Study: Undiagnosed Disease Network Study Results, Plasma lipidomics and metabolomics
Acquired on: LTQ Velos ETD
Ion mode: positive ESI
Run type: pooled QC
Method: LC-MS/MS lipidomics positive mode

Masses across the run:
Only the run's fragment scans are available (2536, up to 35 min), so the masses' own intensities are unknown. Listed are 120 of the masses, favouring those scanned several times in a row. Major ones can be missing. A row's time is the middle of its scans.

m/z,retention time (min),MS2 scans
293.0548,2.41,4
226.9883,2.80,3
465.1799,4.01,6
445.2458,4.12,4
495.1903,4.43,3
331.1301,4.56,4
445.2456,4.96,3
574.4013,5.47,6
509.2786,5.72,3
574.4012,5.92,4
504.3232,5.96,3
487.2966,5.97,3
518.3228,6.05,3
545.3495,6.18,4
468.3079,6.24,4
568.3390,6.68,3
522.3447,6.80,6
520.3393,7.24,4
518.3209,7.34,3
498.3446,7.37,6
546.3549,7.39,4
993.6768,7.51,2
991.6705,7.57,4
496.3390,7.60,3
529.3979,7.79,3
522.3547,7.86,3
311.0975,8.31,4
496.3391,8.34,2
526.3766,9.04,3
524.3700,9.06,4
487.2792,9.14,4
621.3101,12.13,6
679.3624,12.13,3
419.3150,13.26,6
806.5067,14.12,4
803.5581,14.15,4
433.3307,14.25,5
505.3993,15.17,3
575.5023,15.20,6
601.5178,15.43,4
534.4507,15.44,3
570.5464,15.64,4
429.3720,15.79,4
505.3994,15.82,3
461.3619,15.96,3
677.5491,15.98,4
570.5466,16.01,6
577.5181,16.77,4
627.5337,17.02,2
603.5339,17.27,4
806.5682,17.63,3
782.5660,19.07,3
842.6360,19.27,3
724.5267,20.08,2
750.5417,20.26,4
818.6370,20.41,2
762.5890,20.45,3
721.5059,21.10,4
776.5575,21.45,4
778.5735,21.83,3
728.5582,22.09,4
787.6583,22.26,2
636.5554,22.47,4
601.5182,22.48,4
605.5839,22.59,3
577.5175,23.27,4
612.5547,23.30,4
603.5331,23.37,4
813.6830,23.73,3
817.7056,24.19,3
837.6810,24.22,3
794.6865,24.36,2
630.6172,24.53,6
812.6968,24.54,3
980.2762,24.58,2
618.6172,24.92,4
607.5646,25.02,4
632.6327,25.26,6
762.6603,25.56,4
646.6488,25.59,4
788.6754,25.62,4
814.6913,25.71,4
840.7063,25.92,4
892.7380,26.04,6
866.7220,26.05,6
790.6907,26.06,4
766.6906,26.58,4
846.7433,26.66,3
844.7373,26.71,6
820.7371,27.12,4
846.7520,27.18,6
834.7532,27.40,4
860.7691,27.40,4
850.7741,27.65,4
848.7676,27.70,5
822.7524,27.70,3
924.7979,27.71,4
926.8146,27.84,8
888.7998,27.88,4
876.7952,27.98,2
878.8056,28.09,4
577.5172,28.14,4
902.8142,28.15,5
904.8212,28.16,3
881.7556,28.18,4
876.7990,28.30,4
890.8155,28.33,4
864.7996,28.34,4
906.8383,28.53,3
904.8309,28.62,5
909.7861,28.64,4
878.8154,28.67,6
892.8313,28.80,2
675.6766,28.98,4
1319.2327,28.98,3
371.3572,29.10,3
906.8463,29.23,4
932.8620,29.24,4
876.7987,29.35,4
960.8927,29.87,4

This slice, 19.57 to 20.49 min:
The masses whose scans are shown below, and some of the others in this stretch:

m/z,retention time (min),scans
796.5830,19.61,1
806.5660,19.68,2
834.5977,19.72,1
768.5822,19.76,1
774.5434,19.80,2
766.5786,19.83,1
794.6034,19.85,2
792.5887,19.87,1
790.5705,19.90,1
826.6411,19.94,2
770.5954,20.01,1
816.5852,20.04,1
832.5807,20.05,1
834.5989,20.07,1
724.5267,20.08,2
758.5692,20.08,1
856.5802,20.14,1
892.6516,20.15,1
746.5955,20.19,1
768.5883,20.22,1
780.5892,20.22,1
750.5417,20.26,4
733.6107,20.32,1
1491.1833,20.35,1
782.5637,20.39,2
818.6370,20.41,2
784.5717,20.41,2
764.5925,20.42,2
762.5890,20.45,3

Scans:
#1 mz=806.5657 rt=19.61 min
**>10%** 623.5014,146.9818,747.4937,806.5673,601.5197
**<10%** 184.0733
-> Probably PC 36:3, C44H82NO8P, as [M+Na]+.
Annotated peaks: m/z 146.9818 C2H5NaO4P+; m/z 601.5197 C39H69O4+; m/z 747.4937 C41H73NaO8P+ (C3H9N lost); m/z 806.5673 precursor

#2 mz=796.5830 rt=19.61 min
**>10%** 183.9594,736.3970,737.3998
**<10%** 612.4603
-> Best ion formula, uncertain: C45H83NO8P+. Some main peaks are unassigned, so the spectrum may be mixed.

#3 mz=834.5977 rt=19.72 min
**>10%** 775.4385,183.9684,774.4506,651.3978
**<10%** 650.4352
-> Composition C48H85NO8P+; not identified further. A better scan would help confirm this. Some main peaks are unassigned, so the spectrum may be mixed.

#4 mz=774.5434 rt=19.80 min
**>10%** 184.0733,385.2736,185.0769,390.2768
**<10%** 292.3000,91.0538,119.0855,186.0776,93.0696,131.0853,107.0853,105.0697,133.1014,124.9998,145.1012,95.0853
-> Composition C45H77NO7P+; not identified further. Likely class: Glycerophospholipids.
Annotated peaks: m/z 91.0538 C7H7+; m/z 93.0696 C7H9+; m/z 119.0855 C9H11+; m/z 184.0733 C5H15NO4P+; m/z 292.3000 C20H38N+; m/z 385.2736 C25H37O3+; m/z 390.2768 C20H41NO4P+

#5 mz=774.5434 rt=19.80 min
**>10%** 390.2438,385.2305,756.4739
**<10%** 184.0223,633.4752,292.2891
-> Composition C45H77NO7P+; not identified further. Likely class: Glycerophospholipids. A better scan would help confirm this.
Annotated peaks: m/z 390.2438 C26H32NO2+

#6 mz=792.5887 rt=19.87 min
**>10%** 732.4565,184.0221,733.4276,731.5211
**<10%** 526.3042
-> Best ion formula, uncertain: C46H83NO7P+. Some main peaks are unassigned, so the spectrum may be mixed.

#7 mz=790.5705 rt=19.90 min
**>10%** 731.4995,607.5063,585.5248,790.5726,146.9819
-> Likely formula C44H82NO7P ([M+Na]+, ion C44H82NNaO7P+). Likely class: Glycerophospholipids.
Annotated peaks: m/z 146.9819 C2H5NaO4P+; m/z 585.5248 C39H69O3+; m/z 731.4995 C41H73NaO7P+ (C3H9N lost); m/z 790.5726 precursor

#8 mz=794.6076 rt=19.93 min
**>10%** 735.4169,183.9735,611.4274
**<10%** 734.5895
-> Best ion formula, uncertain: C46H85NO7P+. A better scan would help confirm this. Some main peaks are unassigned, so the spectrum may be mixed.

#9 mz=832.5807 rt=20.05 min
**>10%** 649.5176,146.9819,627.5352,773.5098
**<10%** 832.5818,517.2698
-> A weak lead: PC 38:4, C46H84NO8P, [M+Na]+.
Annotated peaks: m/z 146.9819 C2H5NaO4P+; m/z 517.2698 C27H43NaO6P+; m/z 627.5352 C41H71O4+; m/z 773.5098 C43H75NaO8P+ (C3H9N lost); m/z 832.5818 precursor

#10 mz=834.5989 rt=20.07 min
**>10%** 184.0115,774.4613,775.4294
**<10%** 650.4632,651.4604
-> Best ion formula, uncertain: C48H85NO8P+.

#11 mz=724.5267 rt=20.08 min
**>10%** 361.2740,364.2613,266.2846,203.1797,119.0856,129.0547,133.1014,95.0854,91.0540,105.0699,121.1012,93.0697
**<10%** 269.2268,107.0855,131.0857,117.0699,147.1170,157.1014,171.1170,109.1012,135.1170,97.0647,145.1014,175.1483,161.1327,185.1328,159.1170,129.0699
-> Composition C41H75NO7P+; not identified further. Likely class: Glycerophospholipids.
Annotated peaks: m/z 91.0540 C7H7+; m/z 93.0697 C7H9+; m/z 95.0854 C7H11+; m/z 97.0647 C6H9O+; m/z 105.0699 C8H9+; m/z 107.0855 C8H11+; m/z 109.1012 C8H13+; m/z 117.0699 C9H9+; m/z 119.0856 C9H11+; m/z 121.1012 C9H13+; m/z 129.0547 C6H9O3+; m/z 131.0857 C10H11+; m/z 133.1014 C10H13+; m/z 135.1170 C10H15+; m/z 145.1014 C11H13+; m/z 147.1170 C11H15+; m/z 157.1014 C12H13+; m/z 161.1327 C12H17+; m/z 171.1170 C13H15+; m/z 175.1483 C13H19+; m/z 185.1328 C14H17+; m/z 203.1797 C15H23+; m/z 266.2846 C18H36N+; m/z 269.2268 C20H29+; m/z 361.2740 C23H37O3+; m/z 364.2613 C18H39NO4P+

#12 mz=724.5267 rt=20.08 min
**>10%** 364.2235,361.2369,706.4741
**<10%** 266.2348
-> Best ion formula, uncertain: C41H75NO7P+. A better scan would help confirm this.
Annotated peaks: m/z 361.2369 C22H33O4+; m/z 364.2235 C17H35NO5P+

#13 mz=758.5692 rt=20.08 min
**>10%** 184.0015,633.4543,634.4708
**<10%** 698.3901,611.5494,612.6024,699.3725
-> A weak lead: PC 34:2, C42H80NO8P, [M+H]+. A better scan would help confirm this.
Annotated peaks: m/z 184.0015 C3H7NO6P+

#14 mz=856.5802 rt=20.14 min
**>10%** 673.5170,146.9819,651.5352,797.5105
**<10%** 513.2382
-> A weak lead: PC 40:6, C48H84NO8P, [M+Na]+.
Annotated peaks: m/z 146.9819 C2H5NaO4P+; m/z 513.2382 C27H39NaO6P+; m/z 651.5352 C43H71O4+; m/z 797.5105 C45H75NaO8P+ (C3H9N lost)

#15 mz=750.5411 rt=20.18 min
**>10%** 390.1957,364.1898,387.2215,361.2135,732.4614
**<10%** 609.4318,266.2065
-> Best ion formula, uncertain: C43H77NO7P+. A better scan would help confirm this.
Annotated peaks: m/z 361.2135 C18H34O5P+; m/z 364.1898 C23H26NO3+; m/z 390.1957 C22H31O4P+•

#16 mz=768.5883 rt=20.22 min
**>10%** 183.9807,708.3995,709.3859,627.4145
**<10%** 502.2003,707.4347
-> Best ion formula, uncertain: C44H83NO7P+. Some main peaks are unassigned, so the spectrum may be mixed.

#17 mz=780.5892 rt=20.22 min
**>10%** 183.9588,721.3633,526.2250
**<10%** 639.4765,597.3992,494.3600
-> Best ion formula, uncertain: C45H83NO7P+. Some main peaks are unassigned, so the spectrum may be mixed.

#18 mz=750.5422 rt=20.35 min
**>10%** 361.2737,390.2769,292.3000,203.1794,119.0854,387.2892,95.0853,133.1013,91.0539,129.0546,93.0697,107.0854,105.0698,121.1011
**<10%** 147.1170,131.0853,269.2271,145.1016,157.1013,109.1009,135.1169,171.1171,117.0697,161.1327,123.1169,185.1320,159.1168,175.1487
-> Composition C43H77NO7P+; not identified further. Likely class: Glycerophospholipids.
Annotated peaks: m/z 91.0539 C7H7+; m/z 93.0697 C7H9+; m/z 95.0853 C7H11+; m/z 105.0698 C8H9+; m/z 107.0854 C8H11+; m/z 109.1009 C8H13+; m/z 117.0697 C9H9+; m/z 119.0854 C9H11+; m/z 121.1011 C9H13+; m/z 123.1169 C9H15+; m/z 129.0546 C6H9O3+; m/z 131.0853 C10H11+; m/z 133.1013 C10H13+; m/z 135.1169 C10H15+; m/z 145.1016 C11H13+; m/z 147.1170 C11H15+; m/z 157.1013 C12H13+; m/z 161.1327 C12H17+; m/z 171.1171 C13H15+; m/z 185.1320 C14H17+; m/z 203.1794 C15H23+; m/z 269.2271 C20H29+; m/z 292.3000 C20H38N+; m/z 361.2737 C23H37O3+; m/z 387.2892 C25H39O3+; m/z 390.2769 C20H41NO4P+

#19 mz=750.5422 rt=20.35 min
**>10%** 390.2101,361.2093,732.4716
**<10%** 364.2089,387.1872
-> A weak lead: PE 38:4, C43H78NO8P, [M+H-H2O]+.

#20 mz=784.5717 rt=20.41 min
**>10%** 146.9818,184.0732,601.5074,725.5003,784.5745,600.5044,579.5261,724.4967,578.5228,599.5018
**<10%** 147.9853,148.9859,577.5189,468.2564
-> Best ion formula, uncertain: C42H82NNaO8P+. Likely class: Glycerophospholipids. What was isolated is the M+2 isotope of that ion.

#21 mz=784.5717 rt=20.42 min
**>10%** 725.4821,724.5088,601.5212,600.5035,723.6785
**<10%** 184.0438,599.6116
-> Best ion formula, uncertain: C42H82NNaO8P+. What was isolated is the M+2 isotope of that ion.

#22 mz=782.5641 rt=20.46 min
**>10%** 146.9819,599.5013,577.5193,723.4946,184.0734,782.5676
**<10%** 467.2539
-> [M+Na]+ of PC 34:1, C42H82NO8P.
Annotated peaks: m/z 146.9819 C2H5NaO4P+; m/z 467.2539 C23H41NaO6P+; m/z 577.5193 C37H69O4+; m/z 723.4946 C39H73NaO8P+ (C3H9N lost); m/z 782.5676 precursor

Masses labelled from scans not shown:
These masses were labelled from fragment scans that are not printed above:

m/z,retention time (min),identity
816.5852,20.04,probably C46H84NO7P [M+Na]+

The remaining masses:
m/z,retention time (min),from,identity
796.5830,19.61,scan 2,tentatively C45H83NO8P+ (the spectrum may be mixed)
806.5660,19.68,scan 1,"likely PC 36:3, C44H82NO8P [M+Na]+"
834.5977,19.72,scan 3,probably C48H85NO8P+ (the spectrum may be mixed)
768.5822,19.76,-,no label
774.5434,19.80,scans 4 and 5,C45H77NO7P+
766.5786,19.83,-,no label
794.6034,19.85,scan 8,tentatively C46H85NO7P+ (the spectrum may be mixed)
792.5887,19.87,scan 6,tentatively C46H83NO7P+ (the spectrum may be mixed)
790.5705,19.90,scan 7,probably C44H82NO7P [M+Na]+
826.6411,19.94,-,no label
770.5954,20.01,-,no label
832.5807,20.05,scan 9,"tentatively PC 38:4, C46H84NO8P [M+Na]+"
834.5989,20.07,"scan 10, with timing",probably [M+H]+ of the molecule that gives 856.5802 (tentatively PC 40:6)
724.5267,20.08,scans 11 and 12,C41H75NO7P+
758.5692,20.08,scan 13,"tentatively PC 34:2, C42H80NO8P [M+H]+"
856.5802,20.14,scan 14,"tentatively PC 40:6, C48H84NO8P [M+Na]+"
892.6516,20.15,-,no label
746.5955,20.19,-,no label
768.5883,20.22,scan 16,tentatively C44H83NO7P+ (the spectrum may be mixed)
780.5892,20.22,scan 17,tentatively C45H83NO7P+ (the spectrum may be mixed)
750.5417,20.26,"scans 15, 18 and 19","tentatively PE 38:4, C43H78NO8P [M+H-H2O]+"
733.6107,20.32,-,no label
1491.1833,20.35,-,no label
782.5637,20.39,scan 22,"PC 34:1, C42H82NO8P [M+Na]+"
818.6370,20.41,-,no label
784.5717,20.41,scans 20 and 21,perhaps an isotope peak of C42H82NNaO8P+
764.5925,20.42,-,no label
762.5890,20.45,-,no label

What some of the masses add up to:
- At 20.14 min, 2 masses probably come from one molecule, tentatively PC 40:6 (C48H84NO8P): 856.5802 [M+Na]+ and 834.5989 [M+H]+.